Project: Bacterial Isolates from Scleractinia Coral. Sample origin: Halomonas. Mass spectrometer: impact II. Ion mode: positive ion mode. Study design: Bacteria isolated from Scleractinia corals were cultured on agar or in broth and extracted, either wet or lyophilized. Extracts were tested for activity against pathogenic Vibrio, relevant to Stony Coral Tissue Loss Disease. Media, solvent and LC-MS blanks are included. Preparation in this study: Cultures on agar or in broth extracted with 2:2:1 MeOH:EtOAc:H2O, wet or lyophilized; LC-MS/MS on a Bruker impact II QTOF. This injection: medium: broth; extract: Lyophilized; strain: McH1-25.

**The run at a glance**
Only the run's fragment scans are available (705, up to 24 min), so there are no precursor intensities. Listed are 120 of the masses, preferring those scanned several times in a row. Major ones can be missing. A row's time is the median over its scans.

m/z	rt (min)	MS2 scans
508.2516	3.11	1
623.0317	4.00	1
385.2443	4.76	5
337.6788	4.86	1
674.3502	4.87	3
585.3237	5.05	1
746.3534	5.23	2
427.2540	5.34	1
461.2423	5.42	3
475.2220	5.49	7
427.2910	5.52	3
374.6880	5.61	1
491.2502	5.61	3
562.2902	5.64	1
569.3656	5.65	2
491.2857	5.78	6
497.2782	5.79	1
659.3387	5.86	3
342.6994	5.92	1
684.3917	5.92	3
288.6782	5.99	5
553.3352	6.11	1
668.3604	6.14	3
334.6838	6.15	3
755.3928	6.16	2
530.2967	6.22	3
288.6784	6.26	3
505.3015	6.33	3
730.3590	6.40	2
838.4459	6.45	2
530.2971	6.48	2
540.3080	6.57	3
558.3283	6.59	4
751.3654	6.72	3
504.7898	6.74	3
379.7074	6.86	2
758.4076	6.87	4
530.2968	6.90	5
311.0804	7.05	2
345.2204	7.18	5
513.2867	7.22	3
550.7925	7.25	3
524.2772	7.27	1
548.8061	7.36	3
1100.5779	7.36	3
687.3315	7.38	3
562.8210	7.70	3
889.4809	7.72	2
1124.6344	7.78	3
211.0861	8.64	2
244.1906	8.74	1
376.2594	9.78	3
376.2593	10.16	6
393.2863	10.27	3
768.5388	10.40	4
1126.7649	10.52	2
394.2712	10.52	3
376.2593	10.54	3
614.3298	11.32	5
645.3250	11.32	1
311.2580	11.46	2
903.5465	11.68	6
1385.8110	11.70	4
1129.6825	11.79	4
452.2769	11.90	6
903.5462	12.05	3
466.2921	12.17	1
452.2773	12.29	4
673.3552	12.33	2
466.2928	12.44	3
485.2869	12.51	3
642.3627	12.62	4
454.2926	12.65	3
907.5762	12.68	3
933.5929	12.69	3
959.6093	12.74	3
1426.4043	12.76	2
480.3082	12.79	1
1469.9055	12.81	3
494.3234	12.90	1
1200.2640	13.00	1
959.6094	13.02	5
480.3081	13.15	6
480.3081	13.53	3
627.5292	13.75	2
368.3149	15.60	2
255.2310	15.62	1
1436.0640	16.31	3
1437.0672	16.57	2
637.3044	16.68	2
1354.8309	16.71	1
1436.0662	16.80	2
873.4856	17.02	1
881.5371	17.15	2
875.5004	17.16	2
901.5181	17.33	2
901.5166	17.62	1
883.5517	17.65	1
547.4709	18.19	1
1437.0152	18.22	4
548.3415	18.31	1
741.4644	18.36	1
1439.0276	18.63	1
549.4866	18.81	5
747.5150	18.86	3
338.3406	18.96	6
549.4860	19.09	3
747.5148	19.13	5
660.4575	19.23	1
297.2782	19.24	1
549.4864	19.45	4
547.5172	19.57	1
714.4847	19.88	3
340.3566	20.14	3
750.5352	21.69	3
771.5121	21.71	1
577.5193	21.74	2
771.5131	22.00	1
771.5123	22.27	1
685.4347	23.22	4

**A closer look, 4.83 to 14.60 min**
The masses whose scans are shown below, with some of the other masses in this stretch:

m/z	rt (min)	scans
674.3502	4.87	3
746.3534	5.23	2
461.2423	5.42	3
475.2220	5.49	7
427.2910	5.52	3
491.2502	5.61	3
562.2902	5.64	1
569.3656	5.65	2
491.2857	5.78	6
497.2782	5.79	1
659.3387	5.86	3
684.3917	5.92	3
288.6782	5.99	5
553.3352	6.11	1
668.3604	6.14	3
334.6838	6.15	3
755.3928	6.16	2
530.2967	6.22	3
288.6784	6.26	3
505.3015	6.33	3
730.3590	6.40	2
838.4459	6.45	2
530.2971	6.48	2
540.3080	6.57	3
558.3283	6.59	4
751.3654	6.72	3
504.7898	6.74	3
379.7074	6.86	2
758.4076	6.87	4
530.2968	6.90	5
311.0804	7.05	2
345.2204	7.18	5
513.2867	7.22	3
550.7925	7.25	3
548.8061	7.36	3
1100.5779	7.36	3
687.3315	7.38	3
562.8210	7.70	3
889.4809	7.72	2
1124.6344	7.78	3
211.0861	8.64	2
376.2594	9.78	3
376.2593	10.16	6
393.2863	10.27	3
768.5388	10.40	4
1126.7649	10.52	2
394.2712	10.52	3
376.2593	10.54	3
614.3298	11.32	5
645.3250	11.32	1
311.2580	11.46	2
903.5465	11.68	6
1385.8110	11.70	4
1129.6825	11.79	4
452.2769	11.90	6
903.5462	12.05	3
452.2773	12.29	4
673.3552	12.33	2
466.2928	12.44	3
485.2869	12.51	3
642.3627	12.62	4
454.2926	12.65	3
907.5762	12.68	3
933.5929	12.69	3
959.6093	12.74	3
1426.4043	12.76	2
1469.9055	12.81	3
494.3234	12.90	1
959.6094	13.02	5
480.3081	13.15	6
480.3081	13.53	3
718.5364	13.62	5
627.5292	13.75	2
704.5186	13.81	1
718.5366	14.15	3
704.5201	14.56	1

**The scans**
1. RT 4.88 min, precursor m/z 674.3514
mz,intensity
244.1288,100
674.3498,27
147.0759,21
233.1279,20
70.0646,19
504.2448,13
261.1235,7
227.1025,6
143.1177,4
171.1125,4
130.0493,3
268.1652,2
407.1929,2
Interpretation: [M+H]+ of C32H47N7O9; a weak lead is CC(N)C(=O)NC(C(=O)N1CCCC1C(=O)NC(Cc1ccc(O)cc1)C(=O)N1CCCC1C(=O)NC(CCC(N)=O)C(=O)O)C(C)C or something close to it. Class: Carboxylic acids and derivatives.
Peaks: m/z 70.0646 C4H8N+ | m/z 143.1177 C7H15N2O+ | m/z 147.0759 C5H11N2O3+ | m/z 233.1279 C13H17N2O2+ | m/z 261.1235 C14H17N2O3+ | m/z 674.3498 C32H48N7O9+ precursor

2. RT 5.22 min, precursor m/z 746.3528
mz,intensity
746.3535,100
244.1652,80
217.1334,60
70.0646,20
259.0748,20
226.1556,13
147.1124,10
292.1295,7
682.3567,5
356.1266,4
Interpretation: Ion C35H52N7O9S+, likely [M+H]+ of C35H51N7O9S; structure open.
Chance of each structure for C35H51N7O9S [M+H]+: CS(=O)CCC(NC(=O)C1CCC(=O)N1)C(=O)N1CCCC1C(=O)NC(Cc1ccccc1)C(=O)N1CCCC1C(=O)NC(CCCCN)C(=O)O (in silico): 20% | none of these: 80%
Peaks: m/z 70.0646 C4H8N+ | m/z 147.1124 C6H15N2O2+ | m/z 217.1334 C13H17N2O+ | m/z 244.1652 C11H22N3O3+ | m/z 746.3535 C35H52N7O9S+ precursor

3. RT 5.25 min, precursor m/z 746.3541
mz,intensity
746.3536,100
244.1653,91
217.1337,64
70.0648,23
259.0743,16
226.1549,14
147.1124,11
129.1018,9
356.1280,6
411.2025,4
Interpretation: Ion C35H52N7O9S+, likely [M+H]+ of C35H51N7O9S; structure open. Class: Polypeptides.
Chance of each structure for C35H51N7O9S [M+H]+: CS(=O)CCC(NC(=O)C1CCC(=O)N1)C(=O)N1CCCC1C(=O)NC(Cc1ccccc1)C(=O)N1CCCC1C(=O)NC(CCCCN)C(=O)O (in silico): 20% | none of these: 80%
Peaks: m/z 70.0648 C4H8N+ | m/z 129.1018 C6H13N2O+ | m/z 147.1124 C6H15N2O2+ | m/z 217.1337 C13H17N2O+ | m/z 226.1549 C11H20N3O2+ | m/z 244.1653 C11H22N3O3+ | m/z 746.3536 C35H52N7O9S+ precursor

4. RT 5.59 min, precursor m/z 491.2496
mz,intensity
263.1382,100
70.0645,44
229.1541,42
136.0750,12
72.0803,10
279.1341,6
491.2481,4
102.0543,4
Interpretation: Ion C24H35N4O7+, likely [M+H]+ of C24H34N4O7; structure open.
Chance of each structure for C24H34N4O7 [M+H]+: CC(C)C(NC(=O)C(N)CCC(=O)O)C(=O)N1CCCC1C(=O)NC(Cc1ccccc1)C(=O)O (in silico): 10% | CCC(C)C(NC(=O)C(N)CC(=O)O)C(=O)N1CCCC1C(=O)NC(Cc1ccccc1)C(=O)O: 5% | CC(C)C(N)C(=O)NC(CCC(=O)O)C(=O)N1CCCC1C(=O)NC(Cc1ccccc1)C(=O)O (in silico): 4% | none of these: 81%
Peaks: m/z 70.0645 C4H8N+ | m/z 72.0803 C4H10N+ | m/z 102.0543 C4H8NO2+ | m/z 136.0750 C8H10NO+ | m/z 229.1541 C11H21N2O3+ | m/z 263.1382 C14H19N2O3+ | m/z 279.1341 C14H19N2O4+ | m/z 491.2481 C24H35N4O7+ precursor

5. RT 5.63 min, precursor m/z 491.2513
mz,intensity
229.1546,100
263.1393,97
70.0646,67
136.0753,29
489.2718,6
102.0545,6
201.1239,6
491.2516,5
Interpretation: Ion C24H35N4O7+, likely [M+H]+ of C24H34N4O7; structure open.
Chance of each structure for C24H34N4O7 [M+H]+: CC(C)C(NC(=O)C(N)CCC(=O)O)C(=O)N1CCCC1C(=O)NC(Cc1ccccc1)C(=O)O (in silico): 10% | CCC(C)C(NC(=O)C(N)CC(=O)O)C(=O)N1CCCC1C(=O)NC(Cc1ccccc1)C(=O)O: 5% | CC(C)C(N)C(=O)NC(CCC(=O)O)C(=O)N1CCCC1C(=O)NC(Cc1ccccc1)C(=O)O (in silico): 4% | none of these: 81%
Peaks: m/z 70.0646 C4H8N+ | m/z 102.0545 C4H8NO2+ | m/z 136.0753 C8H10NO+ | m/z 229.1546 C11H21N2O3+ | m/z 263.1393 C14H19N2O3+ | m/z 491.2516 C24H35N4O7+ precursor

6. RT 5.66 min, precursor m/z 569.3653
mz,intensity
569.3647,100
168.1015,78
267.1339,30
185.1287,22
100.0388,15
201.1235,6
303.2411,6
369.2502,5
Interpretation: Ion C27H49N6O7+, likely [M+H]+ of C27H48N6O7; structure open.
Chance of each structure for C27H48N6O7 [M+H]+: O=C1CCC(=O)NCCCCCNC(=O)CCC(=O)N(O)CCCCCNC(=O)CCC(=O)NCCCCCN1 (in silico): 18% | none of these: 82%
Peaks: m/z 100.0388 C4H6NO2+ | m/z 168.1015 C9H14NO2+ | m/z 185.1287 C9H17N2O2+ | m/z 201.1235 C9H17N2O3+ | m/z 303.2411 C19H31N2O+ | m/z 569.3647 C27H49N6O7+ precursor

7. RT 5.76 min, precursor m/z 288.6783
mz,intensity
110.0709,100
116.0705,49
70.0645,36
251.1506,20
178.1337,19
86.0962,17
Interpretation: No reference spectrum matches. No formula scored well. By mass alone: 86.0962 C5H12N+, 70.0645 C4H8N+.

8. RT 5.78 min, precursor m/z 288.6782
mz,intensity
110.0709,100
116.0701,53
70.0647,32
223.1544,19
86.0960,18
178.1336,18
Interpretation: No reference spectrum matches. No formula scored well. By mass alone: 86.0960 C5H12N+, 70.0647 C4H8N+.

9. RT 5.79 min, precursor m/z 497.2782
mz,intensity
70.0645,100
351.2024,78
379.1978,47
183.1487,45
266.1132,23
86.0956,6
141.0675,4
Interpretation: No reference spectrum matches. No formula scored well. By mass alone: 86.0956 C5H12N+, 70.0645 C4H8N+.

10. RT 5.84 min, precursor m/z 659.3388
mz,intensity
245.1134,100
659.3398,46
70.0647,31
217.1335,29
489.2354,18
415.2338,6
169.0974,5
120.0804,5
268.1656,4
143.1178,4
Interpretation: Likely CC(NC(=O)C(N)C(C)C)C(=O)N1CCCC1C(=O)NC(Cc1ccccc1)C(=O)N1CCCC1C(=O)NC(CCC(=O)O)C(=O)O or a close isomer (C32H46N6O9, [M+H]+). Class: Carboxylic acids and derivatives.
Peaks: m/z 70.0647 C4H8N+ | m/z 120.0804 C8H10N+ | m/z 169.0974 C8H13N2O2+ | m/z 217.1335 C13H17N2O+ | m/z 489.2354 C29H33N2O5+ | m/z 659.3398 C32H47N6O9+ precursor

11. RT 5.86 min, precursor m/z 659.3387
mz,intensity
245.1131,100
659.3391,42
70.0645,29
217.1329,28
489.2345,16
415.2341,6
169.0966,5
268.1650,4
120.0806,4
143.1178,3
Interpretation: Likely CC(NC(=O)C(N)C(C)C)C(=O)N1CCCC1C(=O)NC(Cc1ccccc1)C(=O)N1CCCC1C(=O)NC(CCC(=O)O)C(=O)O or a close isomer (C32H46N6O9, [M+H]+). Class: Carboxylic acids and derivatives.
Peaks: m/z 70.0645 C4H8N+ | m/z 169.0966 C8H13N2O2+ | m/z 217.1329 C13H17N2O+ | m/z 659.3391 C32H47N6O9+ precursor

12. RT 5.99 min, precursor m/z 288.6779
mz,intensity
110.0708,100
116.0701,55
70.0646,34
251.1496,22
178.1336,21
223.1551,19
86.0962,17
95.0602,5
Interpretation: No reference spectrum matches. No formula scored well. By mass alone: 86.0962 C5H12N+, 70.0646 C4H8N+.

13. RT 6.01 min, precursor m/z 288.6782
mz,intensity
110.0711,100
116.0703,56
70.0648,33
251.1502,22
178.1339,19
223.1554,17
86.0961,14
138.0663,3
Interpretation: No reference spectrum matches. No formula scored well. By mass alone: 86.0961 C5H12N+, 70.0648 C4H8N+.

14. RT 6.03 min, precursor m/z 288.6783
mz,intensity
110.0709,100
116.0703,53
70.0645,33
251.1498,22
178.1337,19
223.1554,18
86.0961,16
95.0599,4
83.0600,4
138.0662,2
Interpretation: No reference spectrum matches. No formula scored well. By mass alone: 86.0961 C5H12N+, 70.0645 C4H8N+.

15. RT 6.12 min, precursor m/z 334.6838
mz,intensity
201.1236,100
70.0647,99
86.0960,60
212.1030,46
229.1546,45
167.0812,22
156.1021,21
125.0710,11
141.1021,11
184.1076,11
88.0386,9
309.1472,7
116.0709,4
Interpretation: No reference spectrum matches. No formula scored well. By mass alone: 125.0710 C6H9N2O+, 88.0386 C3H6NO2+, 86.0960 C5H12N+, 70.0647 C4H8N+.

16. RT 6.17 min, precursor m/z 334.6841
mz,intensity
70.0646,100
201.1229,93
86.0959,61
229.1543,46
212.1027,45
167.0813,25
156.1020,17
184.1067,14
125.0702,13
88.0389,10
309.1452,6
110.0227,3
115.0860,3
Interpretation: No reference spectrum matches. No formula scored well. By mass alone: 88.0389 C3H6NO2+, 86.0959 C5H12N+, 70.0646 C4H8N+.

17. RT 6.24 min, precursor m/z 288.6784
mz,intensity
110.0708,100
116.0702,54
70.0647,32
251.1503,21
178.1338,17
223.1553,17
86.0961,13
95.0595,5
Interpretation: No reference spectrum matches. No formula scored well. By mass alone: 86.0961 C5H12N+, 70.0647 C4H8N+.

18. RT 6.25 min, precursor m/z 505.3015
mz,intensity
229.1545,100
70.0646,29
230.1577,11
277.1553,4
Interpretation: Ion formula probably C26H41N4O6+.
Chance of each structure for C26H40N4O6 [M+H]+: CCC(C)C(NC(=O)C1CCCN1C(=O)C(NC(=O)C(N)Cc1ccc(O)cc1)C(C)CC)C(=O)O: 12% | COc1ccc(CC(N)C(=O)NC(C(=O)N2CCCC2C(=O)NC(CC(C)C)C(=O)O)C(C)C)cc1 (in silico): 6% | CC(C)CC(NC(=O)C1CCCN1C(=O)C(CC(C)C)NC(=O)C(N)Cc1ccc(O)cc1)C(=O)O (in silico): 3% | CC(C)CC(N)C(=O)NC(Cc1ccc(O)cc1)C(=O)N1CCCC1C(=O)NC(CC(C)C)C(=O)O (in silico): 3% | none of these: 76%
Peaks: m/z 70.0646 C4H8N+ | m/z 229.1545 C11H21N2O3+

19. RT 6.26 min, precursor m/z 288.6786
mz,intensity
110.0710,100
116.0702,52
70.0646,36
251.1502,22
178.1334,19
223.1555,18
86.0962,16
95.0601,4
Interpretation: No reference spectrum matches. No formula scored well. By mass alone: 86.0962 C5H12N+, 70.0646 C4H8N+.

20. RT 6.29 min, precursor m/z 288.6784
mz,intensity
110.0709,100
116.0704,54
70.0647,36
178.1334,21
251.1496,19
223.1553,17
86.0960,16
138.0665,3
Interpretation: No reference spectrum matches. No formula scored well. By mass alone: 86.0960 C5H12N+, 70.0647 C4H8N+.

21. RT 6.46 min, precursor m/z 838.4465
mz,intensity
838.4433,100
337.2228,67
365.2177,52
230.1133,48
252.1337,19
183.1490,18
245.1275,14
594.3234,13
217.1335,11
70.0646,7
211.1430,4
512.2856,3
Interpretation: Ion C41H60N9O10+, likely [M+H]+ of C41H59N9O10; structure open. Class: Peptidomimetics.
Chance of each structure for C41H59N9O10 [M+H]+: CCC(C)C(NC(=O)C1CCCN1C(=O)CNC(=O)C1CCCN1C(=O)C(Cc1ccccc1)NC(=O)C1CCCN1)C(=O)N1CCCC1C(=O)NC(CC(N)=O)C(=O)O: 43% | CC(C)CC(NC(=O)C1CCCN1C(=O)CNC(=O)C1CCCN1C(=O)C(Cc1ccccc1)NC(=O)C1CCCN1)C(=O)N1CCCC1C(=O)NC(CC(N)=O)C(=O)O (in silico): 3% | none of these: 54%
Peaks: m/z 70.0646 C4H8N+ | m/z 183.1490 C10H19N2O+ | m/z 211.1430 C11H19N2O2+ | m/z 217.1335 C13H17N2O+ | m/z 245.1275 C14H17N2O2+ | m/z 252.1337 C12H18N3O3+ | m/z 337.2228 C17H29N4O3+ | m/z 838.4433 C41H60N9O10+ precursor

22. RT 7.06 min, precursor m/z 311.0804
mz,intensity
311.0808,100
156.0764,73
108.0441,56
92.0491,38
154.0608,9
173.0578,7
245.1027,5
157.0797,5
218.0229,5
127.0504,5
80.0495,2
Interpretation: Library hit: Sulfadimethoxine; C12H14N4O4S; [M+H]+; COc1cc(NS(=O)(=O)c2ccc(N)cc2)nc(OC)n1. Belongs to Benzene and substituted derivatives.
Peaks: m/z 80.0495 C5H6N+ | m/z 92.0491 C6H6N+ | m/z 108.0441 C6H6NO+ | m/z 127.0504 C5H7N2O2+ | m/z 154.0608 C6H8N3O2+ | m/z 156.0764 C6H10N3O2+ | m/z 218.0229 C6H8N3O4S+ | m/z 245.1027 C12H13N4O2+ | m/z 311.0808 C12H15N4O4S+ precursor

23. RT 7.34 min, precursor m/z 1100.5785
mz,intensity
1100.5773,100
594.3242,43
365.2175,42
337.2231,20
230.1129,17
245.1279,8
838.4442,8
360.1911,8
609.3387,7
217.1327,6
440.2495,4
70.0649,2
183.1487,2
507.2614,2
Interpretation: Ion formula C55H78N11O13+; adduct and structure open. Class: Carboxylic acids and derivatives.
Peaks: m/z 70.0649 C4H8N+ | m/z 183.1487 C10H19N2O+ | m/z 217.1327 C13H17N2O+ | m/z 245.1279 C14H17N2O2+ | m/z 1100.5773 C55H78N11O13+ precursor

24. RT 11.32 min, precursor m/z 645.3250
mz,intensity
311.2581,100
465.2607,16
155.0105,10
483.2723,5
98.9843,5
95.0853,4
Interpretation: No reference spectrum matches. Candidate ion formulas, none certain: C28H54O14P+, score 0.38; C33H50NaO11+, score 0.27. Mass differences fit C6H12O6 to 465.2607.

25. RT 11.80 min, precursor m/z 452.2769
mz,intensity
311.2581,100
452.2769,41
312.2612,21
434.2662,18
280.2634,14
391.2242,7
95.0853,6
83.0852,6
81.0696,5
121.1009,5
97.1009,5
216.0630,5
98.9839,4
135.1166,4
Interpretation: Lipid: LPE 16:1 (C21H42NO7P, [M+H]+). Double-bond position and branching are not determined.
Peaks: m/z 81.0696 C6H9+ | m/z 83.0852 C6H11+ | m/z 95.0853 C7H11+ | m/z 97.1009 C7H13+ | m/z 98.9839 H4O4P+ | m/z 121.1009 C9H13+ | m/z 216.0630 C5H15NO6P+ | m/z 280.2634 C18H34NO+ | m/z 311.2581 C19H35O3+ | m/z 391.2242 C19H36O6P+ | m/z 434.2662 C21H41NO6P+ | m/z 452.2769 C21H43NO7P+ precursor

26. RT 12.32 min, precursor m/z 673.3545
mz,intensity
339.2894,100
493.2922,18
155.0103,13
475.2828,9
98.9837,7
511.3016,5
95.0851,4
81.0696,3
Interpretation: Ion formula probably C30H58O14P+.
Peaks: m/z 98.9837 H4O4P+ | m/z 155.0103 C3H8O5P+ | m/z 339.2894 C21H39O3+ | m/z 493.2922 C24H46O8P+ | m/z 511.3016 C24H48O9P+

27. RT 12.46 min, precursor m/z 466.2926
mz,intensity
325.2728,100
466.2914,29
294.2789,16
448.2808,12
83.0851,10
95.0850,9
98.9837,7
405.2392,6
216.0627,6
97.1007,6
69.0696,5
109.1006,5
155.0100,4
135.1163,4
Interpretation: [M+H]+ of LPE 17:1, C22H44NO7P (rule-based lipid annotation).
Peaks: m/z 69.0696 C5H9+ | m/z 83.0851 C6H11+ | m/z 95.0850 C7H11+ | m/z 97.1007 C7H13+ | m/z 98.9837 H4O4P+ | m/z 109.1006 C8H13+ | m/z 135.1163 C10H15+ | m/z 155.0100 C3H8O5P+ | m/z 216.0627 C5H15NO6P+ | m/z 294.2789 C19H36NO+ | m/z 325.2728 C20H37O3+ | m/z 405.2392 C20H38O6P+ | m/z 448.2808 C22H43NO6P+ | m/z 466.2914 C22H45NO7P+ precursor

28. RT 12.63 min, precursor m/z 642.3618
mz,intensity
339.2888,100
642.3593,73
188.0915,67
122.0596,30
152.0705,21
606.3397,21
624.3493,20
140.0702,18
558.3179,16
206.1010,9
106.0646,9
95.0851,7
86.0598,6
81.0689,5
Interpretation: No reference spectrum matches. Candidate ion formulas, none certain: C29H57NO12P+, score 0.67; C36H52NO9+, score 0.30. Top candidate: [M+H]+ of C29H56NO12P. If C29H57NO12P+: assigned product ions: 624.3493 C29H55NO11P+, 606.3397 C29H53NO10P+, 558.3179 C28H49NO8P+, 339.2888 C21H39O3+, 206.1010 C8H16NO5+, 188.0915 C8H14NO4+, 152.0705 C8H10NO2+, 140.0702 C7H10NO2+, 122.0596 C7H8NO+, 106.0646 C7H8N+, 95.0851 C7H11+, 86.0598 C4H8NO+, 81.0689 C6H9+. Mass differences fit H2O to 624.3493, 2 H2O to 606.3397.

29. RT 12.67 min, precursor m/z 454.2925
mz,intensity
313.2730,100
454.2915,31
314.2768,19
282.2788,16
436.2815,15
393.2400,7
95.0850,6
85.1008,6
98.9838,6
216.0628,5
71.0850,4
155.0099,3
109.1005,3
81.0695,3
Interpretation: lysophosphatidylethanolamine; LPE 16:0; C21H44NO7P; [M+H]+. Branching and the place of the chain on the backbone are not determined.
Peaks: m/z 71.0850 C5H11+ | m/z 85.1008 C6H13+ | m/z 95.0850 C7H11+ | m/z 98.9838 H4O4P+ | m/z 216.0628 C5H15NO6P+ | m/z 282.2788 C18H36NO+ | m/z 313.2730 C19H37O3+ | m/z 393.2400 C19H38O6P+ | m/z 436.2815 C21H43NO6P+ | m/z 454.2915 C21H45NO7P+ precursor

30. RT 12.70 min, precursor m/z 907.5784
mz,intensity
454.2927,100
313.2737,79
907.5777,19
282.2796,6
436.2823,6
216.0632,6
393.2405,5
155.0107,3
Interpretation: Elutes with scan 29, and the two masses fit one molecule, C21H44NO7P, as [M+H]+ there and [2M+H]+ here. So this ion is probably C42H89N2O14P2+.
Peaks: m/z 282.2796 C18H36NO+ | m/z 907.5777 C42H89N2O14P2+ precursor

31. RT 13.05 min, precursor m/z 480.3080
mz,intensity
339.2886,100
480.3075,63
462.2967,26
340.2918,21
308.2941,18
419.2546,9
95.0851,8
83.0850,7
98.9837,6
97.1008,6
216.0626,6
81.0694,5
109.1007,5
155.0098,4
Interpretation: [M+H]+ of LPE 18:1, C23H46NO7P (rule-based lipid annotation).
Peaks: m/z 81.0694 C6H9+ | m/z 83.0850 C6H11+ | m/z 95.0851 C7H11+ | m/z 97.1008 C7H13+ | m/z 98.9837 H4O4P+ | m/z 109.1007 C8H13+ | m/z 216.0626 C5H15NO6P+ | m/z 308.2941 C20H38NO+ | m/z 339.2886 C21H39O3+ | m/z 419.2546 C21H40O6P+ | m/z 462.2967 C23H45NO6P+ | m/z 480.3075 C23H47NO7P+ precursor

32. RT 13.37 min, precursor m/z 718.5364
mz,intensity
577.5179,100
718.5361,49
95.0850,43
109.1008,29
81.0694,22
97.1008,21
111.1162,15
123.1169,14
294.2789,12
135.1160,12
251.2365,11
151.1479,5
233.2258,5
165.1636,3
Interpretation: phosphatidylethanolamine; PE 34:1; C39H76NO8P; [M+H]+. Sum composition; the individual chains are not resolved.
Peaks: m/z 81.0694 C6H9+ | m/z 95.0850 C7H11+ | m/z 97.1008 C7H13+ | m/z 109.1008 C8H13+ | m/z 111.1162 C8H15+ | m/z 123.1169 C9H15+ | m/z 135.1160 C10H15+ | m/z 151.1479 C11H19+ | m/z 233.2258 C17H29+ | m/z 251.2365 C17H31O+ | m/z 294.2789 C19H36NO+ | m/z 577.5179 C37H69O4+ | m/z 718.5361 C39H77NO8P+ precursor

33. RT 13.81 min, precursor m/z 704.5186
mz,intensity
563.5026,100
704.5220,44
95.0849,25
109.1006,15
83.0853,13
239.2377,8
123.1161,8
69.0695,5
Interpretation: PE 33:1, C38H74NO8P, [M+H]+; phosphatidylethanolamine by its class-specific fragments. Sum composition; the individual chains are not resolved.
Peaks: m/z 69.0695 C5H9+ | m/z 83.0853 C6H11+ | m/z 95.0849 C7H11+ | m/z 109.1006 C8H13+ | m/z 123.1161 C9H15+ | m/z 563.5026 C36H67O4+ | m/z 704.5220 C38H75NO8P+ precursor

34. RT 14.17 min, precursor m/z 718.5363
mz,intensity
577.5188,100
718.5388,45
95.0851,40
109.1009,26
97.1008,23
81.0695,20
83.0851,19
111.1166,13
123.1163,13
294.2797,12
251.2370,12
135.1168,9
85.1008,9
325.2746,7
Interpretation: Fragments are those of a phosphatidylethanolamine. Mass fits PE 34:1, C39H76NO8P, as [M+H]+.
Peaks: m/z 81.0695 C6H9+ | m/z 83.0851 C6H11+ | m/z 85.1008 C6H13+ | m/z 95.0851 C7H11+ | m/z 97.1008 C7H13+ | m/z 109.1009 C8H13+ | m/z 111.1166 C8H15+ | m/z 123.1163 C9H15+ | m/z 135.1168 C10H15+ | m/z 251.2370 C17H31O+ | m/z 294.2797 C19H36NO+ | m/z 577.5188 C37H69O4+ | m/z 718.5388 C39H77NO8P+ precursor

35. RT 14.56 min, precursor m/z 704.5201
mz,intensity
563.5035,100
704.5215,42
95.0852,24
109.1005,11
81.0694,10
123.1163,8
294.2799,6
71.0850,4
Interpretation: phosphatidylethanolamine; PE 33:1; C38H74NO8P; [M+H]+. Sum composition; the individual chains are not resolved.
Peaks: m/z 71.0850 C5H11+ | m/z 81.0694 C6H9+ | m/z 95.0852 C7H11+ | m/z 109.1005 C8H13+ | m/z 123.1163 C9H15+ | m/z 563.5035 C36H67O4+ | m/z 704.5215 C38H75NO8P+ precursor

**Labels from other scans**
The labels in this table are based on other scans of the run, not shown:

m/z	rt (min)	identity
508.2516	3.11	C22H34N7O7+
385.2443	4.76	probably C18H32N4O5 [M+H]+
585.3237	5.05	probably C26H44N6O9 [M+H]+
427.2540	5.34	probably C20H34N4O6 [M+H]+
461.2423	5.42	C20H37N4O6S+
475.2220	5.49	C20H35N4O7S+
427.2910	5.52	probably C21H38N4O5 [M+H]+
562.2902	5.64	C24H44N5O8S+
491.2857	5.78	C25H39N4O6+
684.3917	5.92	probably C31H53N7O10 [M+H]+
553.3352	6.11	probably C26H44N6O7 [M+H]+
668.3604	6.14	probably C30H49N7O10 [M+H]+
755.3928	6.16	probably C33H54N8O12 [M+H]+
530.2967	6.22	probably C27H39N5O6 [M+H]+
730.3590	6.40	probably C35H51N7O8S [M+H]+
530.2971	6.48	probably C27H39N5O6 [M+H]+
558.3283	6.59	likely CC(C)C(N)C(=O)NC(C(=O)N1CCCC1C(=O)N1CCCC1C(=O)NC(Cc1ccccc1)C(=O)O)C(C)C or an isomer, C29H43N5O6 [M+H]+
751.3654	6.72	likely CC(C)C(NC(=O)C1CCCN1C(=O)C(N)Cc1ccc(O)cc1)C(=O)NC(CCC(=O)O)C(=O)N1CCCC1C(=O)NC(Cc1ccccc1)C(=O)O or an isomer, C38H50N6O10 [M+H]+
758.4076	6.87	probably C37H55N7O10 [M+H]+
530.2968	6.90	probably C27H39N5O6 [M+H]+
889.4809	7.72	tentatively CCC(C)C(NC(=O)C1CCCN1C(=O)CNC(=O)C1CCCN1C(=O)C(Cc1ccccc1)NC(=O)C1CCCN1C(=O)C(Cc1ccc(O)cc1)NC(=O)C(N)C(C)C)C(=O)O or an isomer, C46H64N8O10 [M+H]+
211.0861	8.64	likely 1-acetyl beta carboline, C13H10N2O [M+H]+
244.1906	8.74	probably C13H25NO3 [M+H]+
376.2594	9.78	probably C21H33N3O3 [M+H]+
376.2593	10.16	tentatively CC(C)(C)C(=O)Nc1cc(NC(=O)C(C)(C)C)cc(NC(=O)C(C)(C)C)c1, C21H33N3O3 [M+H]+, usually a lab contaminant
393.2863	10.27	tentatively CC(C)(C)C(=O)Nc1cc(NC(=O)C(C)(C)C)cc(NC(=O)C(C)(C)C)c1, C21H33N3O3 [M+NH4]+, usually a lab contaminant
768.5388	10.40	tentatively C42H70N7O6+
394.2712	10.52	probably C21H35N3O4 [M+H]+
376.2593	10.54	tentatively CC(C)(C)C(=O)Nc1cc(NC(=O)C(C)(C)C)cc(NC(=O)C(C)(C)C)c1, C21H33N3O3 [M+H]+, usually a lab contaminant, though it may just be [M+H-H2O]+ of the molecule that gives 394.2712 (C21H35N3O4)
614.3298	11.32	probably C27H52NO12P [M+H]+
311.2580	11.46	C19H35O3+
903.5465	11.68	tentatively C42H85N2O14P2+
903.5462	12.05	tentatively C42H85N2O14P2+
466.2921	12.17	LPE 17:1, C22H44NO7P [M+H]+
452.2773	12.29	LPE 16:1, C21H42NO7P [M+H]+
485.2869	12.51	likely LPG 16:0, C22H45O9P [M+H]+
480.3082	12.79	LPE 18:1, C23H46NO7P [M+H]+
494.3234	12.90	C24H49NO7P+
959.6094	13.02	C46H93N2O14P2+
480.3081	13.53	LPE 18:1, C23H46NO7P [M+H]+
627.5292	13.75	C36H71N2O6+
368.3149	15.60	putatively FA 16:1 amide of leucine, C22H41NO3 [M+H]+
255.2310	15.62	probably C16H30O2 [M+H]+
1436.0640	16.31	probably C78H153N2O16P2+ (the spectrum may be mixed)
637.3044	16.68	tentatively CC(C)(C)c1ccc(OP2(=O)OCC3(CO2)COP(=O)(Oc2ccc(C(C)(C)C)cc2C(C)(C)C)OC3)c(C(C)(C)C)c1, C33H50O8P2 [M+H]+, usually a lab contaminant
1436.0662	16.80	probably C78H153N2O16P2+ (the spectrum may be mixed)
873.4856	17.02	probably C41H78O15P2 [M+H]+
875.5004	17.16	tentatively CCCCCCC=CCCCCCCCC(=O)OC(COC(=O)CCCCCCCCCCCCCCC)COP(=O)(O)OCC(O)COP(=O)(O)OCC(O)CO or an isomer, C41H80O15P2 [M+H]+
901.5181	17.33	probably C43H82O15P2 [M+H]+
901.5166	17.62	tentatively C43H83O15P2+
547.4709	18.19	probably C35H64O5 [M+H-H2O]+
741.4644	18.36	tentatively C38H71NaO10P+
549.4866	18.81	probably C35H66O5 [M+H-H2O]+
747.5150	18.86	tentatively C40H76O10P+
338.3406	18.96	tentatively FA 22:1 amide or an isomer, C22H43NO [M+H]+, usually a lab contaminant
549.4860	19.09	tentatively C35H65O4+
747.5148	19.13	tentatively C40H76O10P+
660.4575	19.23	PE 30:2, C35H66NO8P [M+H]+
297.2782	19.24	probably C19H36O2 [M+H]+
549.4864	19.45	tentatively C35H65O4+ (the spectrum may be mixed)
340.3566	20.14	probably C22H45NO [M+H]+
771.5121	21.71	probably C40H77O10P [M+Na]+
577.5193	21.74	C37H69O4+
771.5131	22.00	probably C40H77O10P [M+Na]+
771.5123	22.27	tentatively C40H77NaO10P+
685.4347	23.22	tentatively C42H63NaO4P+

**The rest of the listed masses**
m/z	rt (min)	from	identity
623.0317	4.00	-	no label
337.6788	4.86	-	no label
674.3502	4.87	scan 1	tentatively CC(N)C(=O)NC(C(=O)N1CCCC1C(=O)NC(Cc1ccc(O)cc1)C(=O)N1CCCC1C(=O)NC(CCC(N)=O)C(=O)O)C(C)C or an isomer, C32H47N7O9 [M+H]+
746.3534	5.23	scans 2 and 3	probably C35H51N7O9S [M+H]+
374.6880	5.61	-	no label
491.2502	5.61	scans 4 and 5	probably C24H34N4O7 [M+H]+
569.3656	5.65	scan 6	probably C27H48N6O7 [M+H]+
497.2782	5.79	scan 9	no label
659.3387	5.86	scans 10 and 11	likely CC(NC(=O)C(N)C(C)C)C(=O)N1CCCC1C(=O)NC(Cc1ccccc1)C(=O)N1CCCC1C(=O)NC(CCC(=O)O)C(=O)O or an isomer, C32H46N6O9 [M+H]+
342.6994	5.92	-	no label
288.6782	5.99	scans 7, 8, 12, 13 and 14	no label
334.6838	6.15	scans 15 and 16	no label
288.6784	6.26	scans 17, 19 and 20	no label
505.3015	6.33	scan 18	tentatively C26H41N4O6+
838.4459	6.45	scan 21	probably C41H59N9O10 [M+H]+
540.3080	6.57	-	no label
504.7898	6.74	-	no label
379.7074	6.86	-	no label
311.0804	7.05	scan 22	putatively Sulfadimethoxine, C12H14N4O4S [M+H]+, often an added standard
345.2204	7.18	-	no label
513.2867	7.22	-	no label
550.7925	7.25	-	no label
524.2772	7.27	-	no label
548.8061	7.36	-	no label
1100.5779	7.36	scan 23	C55H78N11O13+
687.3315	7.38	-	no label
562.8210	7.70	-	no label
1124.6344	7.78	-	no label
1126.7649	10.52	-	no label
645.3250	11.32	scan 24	no label
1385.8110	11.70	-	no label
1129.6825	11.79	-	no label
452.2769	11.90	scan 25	LPE 16:1, C21H42NO7P [M+H]+
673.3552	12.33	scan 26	tentatively C30H58O14P+
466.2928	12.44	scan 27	LPE 17:1, C22H44NO7P [M+H]+
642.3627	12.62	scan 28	no label
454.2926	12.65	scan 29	LPE 16:0, C21H44NO7P [M+H]+
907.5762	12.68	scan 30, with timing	probably [2M+H]+ of the molecule that gives 454.2926 (LPE 16:0)
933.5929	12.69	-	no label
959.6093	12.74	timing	probably [2M+H]+ of the molecule that gives 480.3082 (LPE 18:1)
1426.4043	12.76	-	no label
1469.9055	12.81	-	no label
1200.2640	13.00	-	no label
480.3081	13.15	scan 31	LPE 18:1, C23H46NO7P [M+H]+
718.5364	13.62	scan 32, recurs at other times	PE 34:1, C39H76NO8P [M+H]+ (perhaps background, or a peak's tail)
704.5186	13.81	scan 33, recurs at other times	PE 33:1, C38H74NO8P [M+H]+ (perhaps background, or a peak's tail)
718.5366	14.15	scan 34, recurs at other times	PE 34:1, C39H76NO8P [M+H]+ (perhaps background, or a peak's tail)
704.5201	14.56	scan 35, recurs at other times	PE 33:1, C38H74NO8P [M+H]+ (perhaps background, or a peak's tail)
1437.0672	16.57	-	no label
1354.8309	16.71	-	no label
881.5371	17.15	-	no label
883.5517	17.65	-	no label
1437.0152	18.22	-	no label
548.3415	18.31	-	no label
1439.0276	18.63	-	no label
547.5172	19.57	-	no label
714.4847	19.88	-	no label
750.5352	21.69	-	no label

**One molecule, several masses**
- At 12.65 min, 2 masses probably come from one molecule, LPE 16:0 (C21H44NO7P): 454.2926 [M+H]+ and 907.5762 [2M+H]+.
- At 12.79 min, 2 masses probably come from one molecule, LPE 18:1 (C23H46NO7P): 480.3082 [M+H]+ and 959.6093 [2M+H]+.